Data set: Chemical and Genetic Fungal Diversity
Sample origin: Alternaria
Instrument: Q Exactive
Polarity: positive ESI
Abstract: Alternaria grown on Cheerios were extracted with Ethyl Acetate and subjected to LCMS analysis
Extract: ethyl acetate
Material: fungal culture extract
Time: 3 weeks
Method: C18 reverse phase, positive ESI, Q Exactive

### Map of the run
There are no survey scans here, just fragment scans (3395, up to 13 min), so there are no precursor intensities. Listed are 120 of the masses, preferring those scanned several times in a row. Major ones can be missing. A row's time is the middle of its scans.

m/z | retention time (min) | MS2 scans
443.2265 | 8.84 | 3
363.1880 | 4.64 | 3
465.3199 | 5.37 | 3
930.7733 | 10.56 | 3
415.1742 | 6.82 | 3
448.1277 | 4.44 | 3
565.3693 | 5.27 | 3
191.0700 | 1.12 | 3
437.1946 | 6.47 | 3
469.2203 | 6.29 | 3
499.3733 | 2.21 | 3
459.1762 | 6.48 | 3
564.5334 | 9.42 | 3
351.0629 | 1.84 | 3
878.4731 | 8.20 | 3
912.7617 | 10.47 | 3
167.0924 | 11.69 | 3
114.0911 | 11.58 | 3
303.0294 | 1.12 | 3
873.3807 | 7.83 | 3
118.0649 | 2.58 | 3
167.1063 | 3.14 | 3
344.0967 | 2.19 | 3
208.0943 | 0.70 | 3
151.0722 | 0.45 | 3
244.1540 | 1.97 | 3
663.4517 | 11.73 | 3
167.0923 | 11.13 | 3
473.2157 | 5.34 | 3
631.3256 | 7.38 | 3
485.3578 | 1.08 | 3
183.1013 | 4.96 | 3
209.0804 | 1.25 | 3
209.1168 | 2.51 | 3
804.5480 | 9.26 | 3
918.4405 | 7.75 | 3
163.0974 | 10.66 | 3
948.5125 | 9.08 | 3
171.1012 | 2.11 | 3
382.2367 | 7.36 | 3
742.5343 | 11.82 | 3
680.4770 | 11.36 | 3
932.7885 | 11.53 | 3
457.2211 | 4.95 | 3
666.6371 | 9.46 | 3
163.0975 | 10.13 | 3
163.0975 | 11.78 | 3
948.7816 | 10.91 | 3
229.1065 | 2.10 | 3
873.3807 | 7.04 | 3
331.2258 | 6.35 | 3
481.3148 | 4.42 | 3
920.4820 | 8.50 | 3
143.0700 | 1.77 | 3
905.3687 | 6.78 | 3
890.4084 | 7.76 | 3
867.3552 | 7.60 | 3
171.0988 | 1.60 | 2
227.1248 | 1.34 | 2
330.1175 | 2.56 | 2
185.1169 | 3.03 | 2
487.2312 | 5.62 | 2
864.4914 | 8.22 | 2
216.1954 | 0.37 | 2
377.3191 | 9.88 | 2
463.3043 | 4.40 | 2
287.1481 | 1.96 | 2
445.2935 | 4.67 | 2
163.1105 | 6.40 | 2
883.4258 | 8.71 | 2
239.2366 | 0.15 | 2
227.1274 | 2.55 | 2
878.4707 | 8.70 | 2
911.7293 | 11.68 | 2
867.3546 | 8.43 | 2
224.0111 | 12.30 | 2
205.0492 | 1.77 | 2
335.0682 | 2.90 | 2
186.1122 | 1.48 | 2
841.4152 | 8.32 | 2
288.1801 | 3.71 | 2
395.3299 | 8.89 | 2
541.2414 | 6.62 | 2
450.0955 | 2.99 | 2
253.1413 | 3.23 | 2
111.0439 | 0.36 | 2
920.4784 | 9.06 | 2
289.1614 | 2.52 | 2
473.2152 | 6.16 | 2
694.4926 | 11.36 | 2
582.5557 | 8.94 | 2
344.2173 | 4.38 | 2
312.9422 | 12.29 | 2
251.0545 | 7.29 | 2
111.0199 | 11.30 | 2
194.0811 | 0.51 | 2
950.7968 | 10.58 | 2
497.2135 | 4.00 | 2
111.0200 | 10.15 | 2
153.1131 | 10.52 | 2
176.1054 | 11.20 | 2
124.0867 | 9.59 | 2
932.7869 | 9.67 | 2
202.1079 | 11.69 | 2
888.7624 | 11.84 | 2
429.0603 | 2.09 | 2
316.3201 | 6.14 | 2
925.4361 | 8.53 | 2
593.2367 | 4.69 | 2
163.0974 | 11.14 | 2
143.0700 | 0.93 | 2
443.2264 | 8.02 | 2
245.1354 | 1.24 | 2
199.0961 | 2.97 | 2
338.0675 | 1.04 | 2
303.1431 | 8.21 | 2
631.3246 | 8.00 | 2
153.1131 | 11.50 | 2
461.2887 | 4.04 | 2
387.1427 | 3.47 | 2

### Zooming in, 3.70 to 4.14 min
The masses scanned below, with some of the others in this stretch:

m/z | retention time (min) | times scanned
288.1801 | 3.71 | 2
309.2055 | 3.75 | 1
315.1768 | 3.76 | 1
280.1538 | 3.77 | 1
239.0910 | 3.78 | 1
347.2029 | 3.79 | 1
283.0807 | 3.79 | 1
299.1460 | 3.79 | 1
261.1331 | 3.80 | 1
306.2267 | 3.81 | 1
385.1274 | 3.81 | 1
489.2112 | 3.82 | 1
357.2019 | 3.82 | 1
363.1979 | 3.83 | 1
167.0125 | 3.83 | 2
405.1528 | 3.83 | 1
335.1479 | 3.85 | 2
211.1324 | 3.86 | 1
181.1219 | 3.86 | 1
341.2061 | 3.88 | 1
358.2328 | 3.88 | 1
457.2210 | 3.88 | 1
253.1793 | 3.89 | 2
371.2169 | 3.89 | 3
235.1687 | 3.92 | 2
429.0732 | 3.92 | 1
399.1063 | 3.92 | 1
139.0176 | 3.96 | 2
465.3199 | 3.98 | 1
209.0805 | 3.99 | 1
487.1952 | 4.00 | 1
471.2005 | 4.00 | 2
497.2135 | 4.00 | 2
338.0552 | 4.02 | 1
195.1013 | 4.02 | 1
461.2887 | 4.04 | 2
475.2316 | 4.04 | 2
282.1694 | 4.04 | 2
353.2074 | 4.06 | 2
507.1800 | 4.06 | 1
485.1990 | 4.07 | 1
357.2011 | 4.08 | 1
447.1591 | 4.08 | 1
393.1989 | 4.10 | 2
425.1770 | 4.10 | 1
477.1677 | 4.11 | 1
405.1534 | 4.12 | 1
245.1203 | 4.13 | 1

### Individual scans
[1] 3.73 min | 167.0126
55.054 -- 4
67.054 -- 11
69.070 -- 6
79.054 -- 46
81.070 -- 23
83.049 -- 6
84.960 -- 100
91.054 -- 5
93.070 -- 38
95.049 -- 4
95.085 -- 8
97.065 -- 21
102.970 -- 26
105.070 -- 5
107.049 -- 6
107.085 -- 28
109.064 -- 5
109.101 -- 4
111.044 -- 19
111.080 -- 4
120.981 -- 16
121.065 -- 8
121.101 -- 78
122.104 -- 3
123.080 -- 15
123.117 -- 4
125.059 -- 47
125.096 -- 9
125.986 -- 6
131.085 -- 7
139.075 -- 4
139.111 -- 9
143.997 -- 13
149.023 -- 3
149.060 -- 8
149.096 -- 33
Likely inorganic or metal-containing ion. A better scan would help confirm this.

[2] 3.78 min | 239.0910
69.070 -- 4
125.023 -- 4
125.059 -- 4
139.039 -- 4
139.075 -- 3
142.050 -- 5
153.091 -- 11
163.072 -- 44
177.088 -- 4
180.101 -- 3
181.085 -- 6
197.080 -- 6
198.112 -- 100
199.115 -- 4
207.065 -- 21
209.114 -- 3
Composition C12H15O5+; not identified further. A better scan would help confirm this. Much of the strong signal is not assigned to this ion.

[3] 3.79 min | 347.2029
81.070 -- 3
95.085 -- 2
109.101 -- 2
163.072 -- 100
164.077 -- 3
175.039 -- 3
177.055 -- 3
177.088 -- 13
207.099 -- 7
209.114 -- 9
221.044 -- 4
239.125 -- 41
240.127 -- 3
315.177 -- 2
Tentatively COCNc1nc(N(COC)COC)nc(N(COC)COC)n1 (C13H26N6O5, [M+H]+).
Peak assignments: 163.072 C6H7N6+ | 177.088 C7H9N6+
Structure candidates for C13H26N6O5 [M+H]+, most likely first: COCNc1nc(N(COC)COC)nc(N(COC)COC)n1 (0.68) | not listed (0.32)

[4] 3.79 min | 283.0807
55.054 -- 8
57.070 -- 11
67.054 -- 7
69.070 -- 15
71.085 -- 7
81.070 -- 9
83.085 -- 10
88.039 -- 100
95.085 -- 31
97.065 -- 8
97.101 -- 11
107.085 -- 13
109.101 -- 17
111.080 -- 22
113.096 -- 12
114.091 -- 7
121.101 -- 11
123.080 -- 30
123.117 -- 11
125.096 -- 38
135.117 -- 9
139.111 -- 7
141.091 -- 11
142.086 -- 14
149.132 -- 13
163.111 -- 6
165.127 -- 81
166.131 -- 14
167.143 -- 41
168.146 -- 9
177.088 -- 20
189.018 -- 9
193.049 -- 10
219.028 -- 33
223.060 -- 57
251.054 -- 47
Composition C13H15O7+; not identified further. This ion alone may not settle the call.

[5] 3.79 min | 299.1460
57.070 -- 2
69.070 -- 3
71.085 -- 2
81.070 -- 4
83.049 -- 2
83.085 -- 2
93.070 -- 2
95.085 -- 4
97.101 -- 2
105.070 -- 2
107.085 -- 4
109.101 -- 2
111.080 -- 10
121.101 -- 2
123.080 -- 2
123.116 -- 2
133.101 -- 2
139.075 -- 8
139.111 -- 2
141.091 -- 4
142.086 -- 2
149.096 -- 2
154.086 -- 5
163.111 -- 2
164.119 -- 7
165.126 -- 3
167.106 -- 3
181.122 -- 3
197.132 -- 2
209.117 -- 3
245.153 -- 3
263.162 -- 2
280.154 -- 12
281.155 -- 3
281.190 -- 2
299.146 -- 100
Tentative composition C13H24NaO6+. This ion alone may not settle the call.
Peak assignments: 57.070 C4H9+ | 69.070 C5H9+ | 71.085 C5H11+ | 81.070 C6H9+ | 83.049 C5H7O+ | 83.085 C6H11+ | 93.070 C7H9+ | 95.085 C7H11+ | 97.101 C7H13+ | 105.070 C8H9+ | 107.085 C8H11+ | 109.101 C8H13+ loss of C5H11NaO6 | 111.080 C7H11O+ loss of C6H13NaO5 | 123.080 C8H11O+ | 123.116 C9H15+ loss of C4H9NaO6 | 133.101 C10H13+ | 139.075 C8H11O2+ | 139.111 C9H15O+ loss of C4H9NaO5 | 141.091 C8H13O2+ loss of C5H11NaO4 | 149.096 C10H13O+ | 163.111 C11H15O+ | 164.119 C11H16O+• | 165.126 C11H17O+ | 167.106 C10H15O2+ | 181.122 C11H17O2+ | 209.117 C12H17O3+ | 299.146 precursor

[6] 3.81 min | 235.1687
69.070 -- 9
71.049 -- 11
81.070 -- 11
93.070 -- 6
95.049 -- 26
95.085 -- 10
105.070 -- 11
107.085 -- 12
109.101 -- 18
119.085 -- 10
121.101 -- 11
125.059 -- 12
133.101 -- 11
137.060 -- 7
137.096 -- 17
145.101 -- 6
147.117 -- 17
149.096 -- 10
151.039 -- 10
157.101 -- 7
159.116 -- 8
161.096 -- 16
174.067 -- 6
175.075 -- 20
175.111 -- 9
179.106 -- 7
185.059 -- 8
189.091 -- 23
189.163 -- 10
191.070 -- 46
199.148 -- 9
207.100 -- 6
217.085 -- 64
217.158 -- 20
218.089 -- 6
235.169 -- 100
Composition C15H23O2+; not identified further.
Peak assignments: 69.070 C5H9+ loss of C10H14O2 | 71.049 C4H7O+ loss of C11H16O | 81.070 C6H9+ loss of C9H14O2 | 93.070 C7H9+ loss of C8H14O2 | 95.049 C6H7O+ loss of C9H16O | 95.085 C7H11+ loss of C8H12O2 | 105.070 C8H9+ loss of C7H14O2 | 107.085 C8H11+ loss of C7H12O2 | 109.101 C8H13+ loss of C7H10O2 | 119.085 C9H11+ loss of C6H12O2 | 125.059 C7H9O2+ loss of C8H14 | 133.101 C10H13+ loss of C5H10O2 | 137.060 C8H9O2+ loss of C7H14 | 137.096 C9H13O+ loss of C6H10O | 145.101 C11H13+ loss of C4H10O2 | 147.117 C11H15+ loss of C4H8O2 | 149.096 C10H13O+ loss of C5H10O | 157.101 C12H13+ | 159.116 C12H15+ loss of C3H8O2 | 161.096 C11H13O+ loss of C4H10O | 175.111 C12H15O+ loss of C3H8O | 179.106 C11H15O2+ loss of C4H8 | 189.163 C14H21+ loss of CH2O2 | 199.148 C15H19+ loss of 2 H2O | 217.158 C15H21O+ loss of H2O | 235.169 precursor
Structure candidates for C15H22O2 [M+H]+, most likely first: Valerenic acid, CC(=CC1CCC(C)C2CCC(C)=C12)C(=O)O (0.11) | not listed (0.89)

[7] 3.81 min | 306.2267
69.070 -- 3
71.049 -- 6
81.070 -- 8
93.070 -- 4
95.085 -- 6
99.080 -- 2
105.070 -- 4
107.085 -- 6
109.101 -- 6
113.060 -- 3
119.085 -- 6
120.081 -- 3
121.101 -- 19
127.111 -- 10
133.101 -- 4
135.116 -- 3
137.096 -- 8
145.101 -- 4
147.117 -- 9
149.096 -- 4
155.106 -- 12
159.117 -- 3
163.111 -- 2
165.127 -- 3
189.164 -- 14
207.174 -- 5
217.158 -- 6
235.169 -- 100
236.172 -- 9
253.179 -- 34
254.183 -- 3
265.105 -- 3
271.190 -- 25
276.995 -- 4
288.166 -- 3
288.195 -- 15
C15H32NO5+; most likely C15H28O5 as [M+NH4]+. No structure assigned.
Peak assignments: 71.049 C4H7O+ | 81.070 C6H9+ | 95.085 C7H11+ | 107.085 C8H11+ | 109.101 C8H13+ | 119.085 C9H11+ | 127.111 C8H15O+ loss of C7H17NO4 | 137.096 C9H13O+ | 147.117 C11H15+ | 155.106 C9H15O2+ | 189.164 C14H21+ | 207.174 C14H23O+ | 217.158 C15H21O+ | 235.169 C15H23O2+ | 253.179 C15H25O3+ loss of 2 H2O + NH3 | 271.190 C15H27O4+ loss of H2O + NH3

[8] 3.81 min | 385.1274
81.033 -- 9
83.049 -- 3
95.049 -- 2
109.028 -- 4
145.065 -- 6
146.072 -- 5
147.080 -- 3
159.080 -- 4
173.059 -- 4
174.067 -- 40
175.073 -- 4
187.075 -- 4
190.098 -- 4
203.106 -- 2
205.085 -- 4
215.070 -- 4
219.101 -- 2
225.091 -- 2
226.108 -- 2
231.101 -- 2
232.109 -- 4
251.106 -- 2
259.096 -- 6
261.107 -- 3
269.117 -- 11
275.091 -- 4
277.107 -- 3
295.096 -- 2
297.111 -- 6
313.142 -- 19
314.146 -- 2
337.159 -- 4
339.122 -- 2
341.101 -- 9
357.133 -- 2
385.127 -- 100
Composition C21H21O7+; not identified further.
Peak assignments: 81.033 C5H5O+ | 83.049 C5H7O+ | 95.049 C6H7O+ | 109.028 C6H5O2+ | 145.065 C10H9O+ | 146.072 C10H10O+• | 147.080 C10H11O+ | 159.080 C11H11O+ | 173.059 C11H9O2+ | 174.067 C11H10O2+• | 187.075 C12H11O2+ loss of C9H10O5 | 190.098 C12H14O2+• | 203.106 C13H15O2+ loss of C8H6O5 | 205.085 C12H13O3+ loss of C9H8O4 | 215.070 C13H11O3+ loss of C8H10O4 | 219.101 C13H15O3+ loss of C8H6O4 | 225.091 C15H13O2+ loss of C6H8O5 | 231.101 C14H15O3+ loss of C7H6O4 | 232.109 C14H16O3+• | 251.106 C17H15O2+ loss of C4H6O5 | 259.096 C15H15O4+ loss of C6H6O3 | 269.117 C17H17O3+ loss of C4H4O4 | 275.091 C15H15O5+ loss of C6H6O2 | 277.107 C15H17O5+ loss of C6H4O2 | 295.096 C18H15O4+ loss of C3H6O3 | 297.111 C18H17O4+ loss of C3H4O3 | 313.142 C19H21O4+ loss of C2O3 | 339.122 C20H19O5+ loss of CH2O2 | 341.101 C19H17O6+ loss of C2H4O | 357.133 C20H21O6+ loss of CO | 385.127 precursor

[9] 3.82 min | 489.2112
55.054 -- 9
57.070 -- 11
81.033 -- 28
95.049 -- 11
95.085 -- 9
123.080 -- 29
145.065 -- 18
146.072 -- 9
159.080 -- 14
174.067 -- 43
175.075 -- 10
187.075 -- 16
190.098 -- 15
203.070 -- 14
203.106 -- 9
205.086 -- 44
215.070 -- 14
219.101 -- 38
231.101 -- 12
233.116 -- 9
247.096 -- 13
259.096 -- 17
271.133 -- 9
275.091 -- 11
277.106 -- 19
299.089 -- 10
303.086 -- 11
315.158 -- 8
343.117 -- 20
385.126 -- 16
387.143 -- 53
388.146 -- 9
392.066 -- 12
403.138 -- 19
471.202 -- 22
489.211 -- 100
Composition C26H33O9+; not identified further.
Peak assignments: 55.054 C4H7+ | 57.070 C4H9+ | 81.033 C5H5O+ | 95.049 C6H7O+ | 95.085 C7H11+ | 123.080 C8H11O+ | 145.065 C10H9O+ | 146.072 C10H10O+• | 159.080 C11H11O+ | 174.067 C11H10O2+• | 175.075 C11H11O2+ | 187.075 C12H11O2+ | 190.098 C12H14O2+• | 203.070 C12H11O3+ | 203.106 C13H15O2+ | 205.086 C12H13O3+ | 215.070 C13H11O3+ | 219.101 C13H15O3+ | 231.101 C14H15O3+ | 233.116 C14H17O3+ | 247.096 C14H15O4+ | 259.096 C15H15O4+ | 271.133 C17H19O3+ | 275.091 C15H15O5+ | 277.106 C15H17O5+ | 303.086 C16H15O6+ loss of C10H18O3 | 315.158 C19H23O4+ loss of C7H10O5 | 343.117 C19H19O6+ loss of C7H14O3 | 385.126 C21H21O7+ loss of C5H12O2 | 387.143 C21H23O7+ loss of C5H10O2 | 403.138 C21H23O8+ loss of C5H10O | 471.202 C26H31O8+ loss of H2O | 489.211 precursor

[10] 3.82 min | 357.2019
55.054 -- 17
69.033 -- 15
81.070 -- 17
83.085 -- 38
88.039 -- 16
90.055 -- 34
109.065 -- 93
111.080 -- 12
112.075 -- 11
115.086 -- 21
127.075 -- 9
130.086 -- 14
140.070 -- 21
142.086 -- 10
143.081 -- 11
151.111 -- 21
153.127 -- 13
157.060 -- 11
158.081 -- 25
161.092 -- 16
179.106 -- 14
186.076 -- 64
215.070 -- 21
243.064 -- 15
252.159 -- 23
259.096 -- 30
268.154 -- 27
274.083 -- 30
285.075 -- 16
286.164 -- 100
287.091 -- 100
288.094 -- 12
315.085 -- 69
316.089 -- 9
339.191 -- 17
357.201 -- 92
Tentative composition C17H29N2O6+. A better scan would help confirm this.
Peak assignments: 55.054 C4H7+ | 69.033 C4H5O+ | 81.070 C6H9+ | 83.085 C6H11+ | 88.039 C3H6NO2+ | 90.055 C3H8NO2+ | 109.065 C7H9O+ | 111.080 C7H11O+ | 112.075 C6H10NO+ | 115.086 C5H11N2O+ | 127.075 C7H11O2+ | 130.086 C6H12NO2+ | 140.070 C7H10NO2+ | 142.086 C7H12NO2+ | 143.081 C6H11N2O2+ | 151.111 C10H15O+ | 153.127 C10H17O+ | 157.060 C6H9N2O3+ | 158.081 C7H12NO3+ loss of C10H17NO3 | 161.092 C6H13N2O3+ loss of C11H16O3 | 179.106 C11H15O2+ loss of C6H14N2O4 | 186.076 C8H12NO4+ loss of C9H17NO2 | 252.159 C14H22NO3+ loss of C3H7NO3 | 268.154 C14H22NO4+ loss of C3H7NO2 | 286.164 C14H24NO5+ loss of C3H5NO | 339.191 C17H27N2O5+ loss of H2O | 357.201 precursor

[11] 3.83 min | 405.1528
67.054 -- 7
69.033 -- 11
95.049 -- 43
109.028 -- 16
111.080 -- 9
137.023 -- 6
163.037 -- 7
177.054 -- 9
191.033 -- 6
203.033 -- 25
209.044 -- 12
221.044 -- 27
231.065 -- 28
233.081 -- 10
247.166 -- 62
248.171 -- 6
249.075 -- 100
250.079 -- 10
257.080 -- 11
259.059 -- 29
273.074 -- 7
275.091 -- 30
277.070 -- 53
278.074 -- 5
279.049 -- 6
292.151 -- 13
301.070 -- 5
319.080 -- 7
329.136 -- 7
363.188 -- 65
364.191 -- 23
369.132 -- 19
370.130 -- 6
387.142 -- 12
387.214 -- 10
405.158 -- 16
Tentative composition C21H25O8+.
Peak assignments: 67.054 C5H7+ | 69.033 C4H5O+ | 95.049 C6H7O+ | 109.028 C6H5O2+ | 111.080 C7H11O+ | 137.023 C7H5O3+ | 177.054 C10H9O3+ | 191.033 C10H7O4+ | 203.033 C11H7O4+ | 209.044 C10H9O5+ loss of C11H16O3 | 221.044 C11H9O5+ loss of C10H16O3 | 231.065 C13H11O4+ loss of C8H14O4 | 233.081 C13H13O4+ loss of C8H12O4 | 249.075 C13H13O5+ loss of C8H12O3 | 257.080 C15H13O4+ loss of C6H12O4 | 259.059 C14H11O5+ loss of C7H14O3 | 273.074 C15H13O5+ loss of C6H12O3 | 275.091 C15H15O5+ loss of C6H10O3 | 277.070 C14H13O6+ loss of C7H12O2 | 279.049 C13H11O7+ loss of C8H14O | 301.070 C16H13O6+ loss of C5H12O2 | 319.080 C16H15O7+ loss of C5H10O | 369.132 C21H21O6+ loss of 2 H2O | 387.142 C21H23O7+ loss of H2O | 405.158 precursor

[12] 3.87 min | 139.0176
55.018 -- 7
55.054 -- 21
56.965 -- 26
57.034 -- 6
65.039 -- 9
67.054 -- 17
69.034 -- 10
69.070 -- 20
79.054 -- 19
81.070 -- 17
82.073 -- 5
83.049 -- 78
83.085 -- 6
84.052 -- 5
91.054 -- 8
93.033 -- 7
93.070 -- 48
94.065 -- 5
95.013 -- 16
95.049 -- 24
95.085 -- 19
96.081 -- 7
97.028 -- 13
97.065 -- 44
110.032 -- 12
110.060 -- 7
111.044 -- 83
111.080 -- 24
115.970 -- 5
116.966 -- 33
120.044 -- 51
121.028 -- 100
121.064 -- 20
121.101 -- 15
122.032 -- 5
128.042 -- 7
Likely calcium adduct ion: CaC4H7N2O+. A better scan would help confirm this.

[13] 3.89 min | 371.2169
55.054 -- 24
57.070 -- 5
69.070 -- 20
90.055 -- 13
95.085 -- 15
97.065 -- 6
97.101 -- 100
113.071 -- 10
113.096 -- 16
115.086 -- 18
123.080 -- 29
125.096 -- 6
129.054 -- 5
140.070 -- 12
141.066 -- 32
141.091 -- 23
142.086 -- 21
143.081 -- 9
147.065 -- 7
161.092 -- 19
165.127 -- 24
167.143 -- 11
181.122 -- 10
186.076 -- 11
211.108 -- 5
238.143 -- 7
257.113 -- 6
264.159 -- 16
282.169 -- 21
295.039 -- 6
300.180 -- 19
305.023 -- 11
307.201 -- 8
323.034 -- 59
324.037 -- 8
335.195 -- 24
Tentative composition C21H32NaO4+. May be an in-source fragment.

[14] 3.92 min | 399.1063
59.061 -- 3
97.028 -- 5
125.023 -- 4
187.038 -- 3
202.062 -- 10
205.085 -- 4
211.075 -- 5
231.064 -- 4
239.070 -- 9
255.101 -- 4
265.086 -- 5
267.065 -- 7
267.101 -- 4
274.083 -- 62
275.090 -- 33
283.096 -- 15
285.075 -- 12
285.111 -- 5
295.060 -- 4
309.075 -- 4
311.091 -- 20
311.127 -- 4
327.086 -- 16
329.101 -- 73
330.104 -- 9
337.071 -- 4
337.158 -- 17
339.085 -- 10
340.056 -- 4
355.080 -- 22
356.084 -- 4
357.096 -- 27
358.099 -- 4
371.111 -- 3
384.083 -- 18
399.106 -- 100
Tentative composition C21H19O8+.
Peak assignments: 97.028 C5H5O2+ | 125.023 C6H5O3+ | 187.038 C11H7O3+ | 202.062 C12H10O3+• | 205.085 C12H13O3+ loss of C9H6O5 | 211.075 C14H11O2+ loss of C7H8O6 | 231.064 C13H11O4+ loss of C8H8O4 | 239.070 C15H11O3+ loss of C6H8O5 | 255.101 C16H15O3+ loss of C5H4O5 | 265.086 C17H13O3+ loss of C4H6O5 | 267.065 C16H11O4+ loss of C5H8O4 | 267.101 C17H15O3+ loss of C4H4O5 | 274.083 C15H14O5+• | 275.090 C15H15O5+ loss of C6H4O3 | 283.096 C17H15O4+ loss of C4H4O4 | 285.075 C16H13O5+ loss of C5H6O3 | 285.111 C17H17O4+ loss of C4H2O4 | 295.060 C17H11O5+ loss of C4H8O3 | 309.075 C18H13O5+ loss of C3H6O3 | 311.091 C18H15O5+ loss of C3H4O3 | 311.127 C19H19O4+ loss of C2O4 | 327.086 C18H15O6+ loss of C3H4O2 | 329.101 C18H17O6+ loss of C3H2O2 | 337.071 C19H13O6+ loss of C2H6O2 | 339.085 C19H15O6+ loss of C2H4O2 | 355.080 C19H15O7+ loss of C2H4O | 357.096 C19H17O7+ loss of C2H2O | 384.083 C20H16O8+• | 399.106 precursor

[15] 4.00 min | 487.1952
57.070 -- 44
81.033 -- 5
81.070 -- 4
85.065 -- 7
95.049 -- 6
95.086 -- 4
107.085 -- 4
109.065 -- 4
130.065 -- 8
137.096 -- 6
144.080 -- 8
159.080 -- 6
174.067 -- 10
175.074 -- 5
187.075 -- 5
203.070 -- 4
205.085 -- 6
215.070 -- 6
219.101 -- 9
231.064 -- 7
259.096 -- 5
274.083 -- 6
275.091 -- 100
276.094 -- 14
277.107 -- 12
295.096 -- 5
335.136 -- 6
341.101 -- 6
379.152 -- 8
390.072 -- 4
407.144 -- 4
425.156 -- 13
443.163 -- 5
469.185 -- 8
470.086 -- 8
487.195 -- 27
Tentative composition C26H31O9+.
Peak assignments: 57.070 C4H9+ | 81.033 C5H5O+ | 81.070 C6H9+ | 85.065 C5H9O+ | 95.049 C6H7O+ | 95.086 C7H11+ | 107.085 C8H11+ | 109.065 C7H9O+ | 137.096 C9H13O+ | 159.080 C11H11O+ | 174.067 C11H10O2+• | 175.074 C11H11O2+ | 187.075 C12H11O2+ | 203.070 C12H11O3+ | 205.085 C12H13O3+ | 215.070 C13H11O3+ | 219.101 C13H15O3+ | 231.064 C13H11O4+ | 259.096 C15H15O4+ | 275.091 C15H15O5+ | 277.107 C15H17O5+ | 295.096 C18H15O4+ loss of C8H16O5 | 341.101 C19H17O6+ loss of C7H14O3 | 379.152 C23H23O5+ loss of C3H8O4 | 469.185 C26H29O8+ loss of H2O | 487.195 precursor

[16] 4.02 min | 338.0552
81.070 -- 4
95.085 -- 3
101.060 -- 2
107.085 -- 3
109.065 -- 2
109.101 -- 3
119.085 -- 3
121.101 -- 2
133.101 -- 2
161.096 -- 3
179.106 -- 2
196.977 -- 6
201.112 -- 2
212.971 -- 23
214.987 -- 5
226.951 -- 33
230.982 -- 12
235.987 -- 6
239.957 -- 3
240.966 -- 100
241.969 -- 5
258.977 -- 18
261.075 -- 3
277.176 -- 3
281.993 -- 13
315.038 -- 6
Likely inorganic or metal-containing ion.

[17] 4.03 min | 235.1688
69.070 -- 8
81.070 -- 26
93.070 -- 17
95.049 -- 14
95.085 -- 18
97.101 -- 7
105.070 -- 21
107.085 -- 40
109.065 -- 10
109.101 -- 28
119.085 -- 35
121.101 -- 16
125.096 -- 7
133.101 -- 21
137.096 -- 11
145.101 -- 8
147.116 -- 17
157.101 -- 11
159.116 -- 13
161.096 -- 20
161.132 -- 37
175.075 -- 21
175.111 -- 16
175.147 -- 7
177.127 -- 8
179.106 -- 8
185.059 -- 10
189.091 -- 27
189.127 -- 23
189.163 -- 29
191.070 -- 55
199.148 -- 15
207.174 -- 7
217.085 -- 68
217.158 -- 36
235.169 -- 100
Composition C15H23O2+; not identified further.
Peak assignments: 69.070 C5H9+ loss of C10H14O2 | 81.070 C6H9+ loss of C9H14O2 | 93.070 C7H9+ loss of C8H14O2 | 95.049 C6H7O+ loss of C9H16O | 95.085 C7H11+ loss of C8H12O2 | 97.101 C7H13+ loss of C8H10O2 | 105.070 C8H9+ loss of C7H14O2 | 107.085 C8H11+ loss of C7H12O2 | 109.065 C7H9O+ loss of C8H14O | 109.101 C8H13+ loss of C7H10O2 | 119.085 C9H11+ loss of C6H12O2 | 125.096 C8H13O+ loss of C7H10O | 133.101 C10H13+ loss of C5H10O2 | 137.096 C9H13O+ loss of C6H10O | 145.101 C11H13+ loss of C4H10O2 | 147.116 C11H15+ loss of C4H8O2 | 157.101 C12H13+ | 159.116 C12H15+ loss of C3H8O2 | 161.096 C11H13O+ loss of C4H10O | 161.132 C12H17+ loss of C3H6O2 | 175.111 C12H15O+ loss of C3H8O | 175.147 C13H19+ loss of C2H4O2 | 177.127 C12H17O+ loss of C3H6O | 179.106 C11H15O2+ loss of C4H8 | 189.127 C13H17O+ loss of C2H6O | 189.163 C14H21+ loss of CH2O2 | 199.148 C15H19+ loss of 2 H2O | 207.174 C14H23O+ loss of CO | 217.158 C15H21O+ loss of H2O | 235.169 precursor
Structure candidates for C15H22O2 [M+H]+, most likely first: Valerenic acid, CC(=CC1CCC(C)C2CCC(C)=C12)C(=O)O (0.11) | not listed (0.89)

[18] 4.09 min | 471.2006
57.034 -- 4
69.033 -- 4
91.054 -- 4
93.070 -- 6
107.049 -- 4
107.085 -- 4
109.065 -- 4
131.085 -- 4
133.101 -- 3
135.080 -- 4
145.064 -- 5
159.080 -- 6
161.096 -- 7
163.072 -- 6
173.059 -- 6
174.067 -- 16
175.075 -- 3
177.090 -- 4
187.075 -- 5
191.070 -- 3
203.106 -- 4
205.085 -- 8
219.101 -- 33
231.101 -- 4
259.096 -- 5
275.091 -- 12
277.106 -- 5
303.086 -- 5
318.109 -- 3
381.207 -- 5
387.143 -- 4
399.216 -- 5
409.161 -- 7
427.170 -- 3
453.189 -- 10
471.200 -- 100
C26H31O8+; most likely C26H30O8 as [M+H]+. No structure assigned.
Peak assignments: 57.034 C3H5O+ | 69.033 C4H5O+ | 91.054 C7H7+ | 93.070 C7H9+ | 107.049 C7H7O+ | 107.085 C8H11+ | 109.065 C7H9O+ | 131.085 C10H11+ | 133.101 C10H13+ | 135.080 C9H11O+ | 145.064 C10H9O+ | 159.080 C11H11O+ | 161.096 C11H13O+ | 173.059 C11H9O2+ | 174.067 C11H10O2+• | 175.075 C11H11O2+ | 187.075 C12H11O2+ | 191.070 C11H11O3+ | 203.106 C13H15O2+ | 205.085 C12H13O3+ | 219.101 C13H15O3+ | 231.101 C14H15O3+ | 259.096 C15H15O4+ | 275.091 C15H15O5+ loss of C11H16O3 | 277.106 C15H17O5+ loss of C11H14O3 | 303.086 C16H15O6+ loss of C10H16O2 | 387.143 C21H23O7+ loss of C5H8O | 399.216 C24H31O5+ loss of C2O3 | 453.189 C26H29O7+ loss of H2O | 471.200 precursor

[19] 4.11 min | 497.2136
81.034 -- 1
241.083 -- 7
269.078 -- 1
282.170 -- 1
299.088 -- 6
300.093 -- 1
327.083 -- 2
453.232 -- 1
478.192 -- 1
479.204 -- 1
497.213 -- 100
C26H34NaO8+; most likely C26H34O8 as [M+Na]+. No structure assigned.
Peak assignments: 81.034 C5H5O+ | 241.083 C13H14NaO3+ | 269.078 C14H14NaO4+ | 299.088 C15H16NaO5+ loss of C11H18O3 | 327.083 C16H16NaO6+ loss of C10H18O2 | 479.204 C26H32NaO7+ loss of H2O | 497.213 precursor

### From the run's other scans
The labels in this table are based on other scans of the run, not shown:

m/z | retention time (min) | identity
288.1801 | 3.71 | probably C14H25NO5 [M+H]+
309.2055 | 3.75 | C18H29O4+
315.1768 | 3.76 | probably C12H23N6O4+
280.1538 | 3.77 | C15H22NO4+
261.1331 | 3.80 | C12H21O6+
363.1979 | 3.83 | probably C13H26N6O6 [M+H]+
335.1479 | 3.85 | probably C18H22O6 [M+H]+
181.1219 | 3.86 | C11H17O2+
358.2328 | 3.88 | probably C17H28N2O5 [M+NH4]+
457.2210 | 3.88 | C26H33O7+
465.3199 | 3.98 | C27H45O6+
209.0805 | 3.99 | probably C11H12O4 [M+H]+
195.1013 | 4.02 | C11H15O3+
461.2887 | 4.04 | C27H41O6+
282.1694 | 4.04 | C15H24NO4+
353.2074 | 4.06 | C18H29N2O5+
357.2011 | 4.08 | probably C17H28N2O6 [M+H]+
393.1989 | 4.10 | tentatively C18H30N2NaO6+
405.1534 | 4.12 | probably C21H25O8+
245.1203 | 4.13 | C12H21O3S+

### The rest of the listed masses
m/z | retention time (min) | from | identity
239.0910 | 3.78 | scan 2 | probably C12H15O5+ (the spectrum may be mixed)
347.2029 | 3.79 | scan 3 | tentatively COCNc1nc(N(COC)COC)nc(N(COC)COC)n1, C13H26N6O5 [M+H]+, usually a lab contaminant
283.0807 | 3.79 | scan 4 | probably C13H15O7+
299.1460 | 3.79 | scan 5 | tentatively C13H24NaO6+
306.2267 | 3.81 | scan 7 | probably C15H28O5 [M+NH4]+
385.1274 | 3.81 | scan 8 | C21H21O7+
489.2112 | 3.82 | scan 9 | C26H33O9+
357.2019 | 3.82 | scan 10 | tentatively C17H29N2O6+
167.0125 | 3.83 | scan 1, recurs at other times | probably an inorganic or metal-containing ion (perhaps background, or a peak's tail)
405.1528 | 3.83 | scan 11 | tentatively C21H25O8+
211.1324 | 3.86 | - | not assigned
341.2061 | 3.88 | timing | probably [M+H]+ of the molecule that gives 358.2328 (C17H28N2O5)
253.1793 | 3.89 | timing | probably [M+H-2H2O]+ of the molecule that gives 306.2267 (C15H28O5)
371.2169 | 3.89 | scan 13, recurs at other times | tentatively C21H32NaO4+ (perhaps background, or a peak's tail)
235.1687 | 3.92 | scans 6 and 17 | C15H23O2+
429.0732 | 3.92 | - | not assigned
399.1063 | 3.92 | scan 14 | tentatively C21H19O8+
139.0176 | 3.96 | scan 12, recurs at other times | probably a calcium adduct ion (perhaps background, or a peak's tail)
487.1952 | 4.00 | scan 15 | tentatively C26H31O9+
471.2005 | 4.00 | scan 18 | probably C26H30O8 [M+H]+
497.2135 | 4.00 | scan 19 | probably C26H34O8 [M+Na]+
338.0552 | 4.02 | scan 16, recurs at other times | probably an inorganic or metal-containing ion (perhaps background, or a peak's tail)
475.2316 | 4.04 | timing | probably [M+H]+ of the molecule that gives 497.2135 (C26H34O8)
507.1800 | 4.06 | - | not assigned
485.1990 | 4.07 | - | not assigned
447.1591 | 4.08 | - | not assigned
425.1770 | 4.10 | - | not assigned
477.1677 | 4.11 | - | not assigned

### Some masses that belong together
- At 3.81 min, 2 masses probably come from one molecule, C15H28O5: 306.2267 [M+NH4]+ and 253.1793 [M+H-2H2O]+.
- At 3.88 min, 2 masses probably come from one molecule, C17H28N2O5: 358.2328 [M+NH4]+ and 341.2061 [M+H]+.
- At 4.00 min, 2 masses probably come from one molecule, C26H34O8: 497.2135 [M+Na]+ and 475.2316 [M+H]+.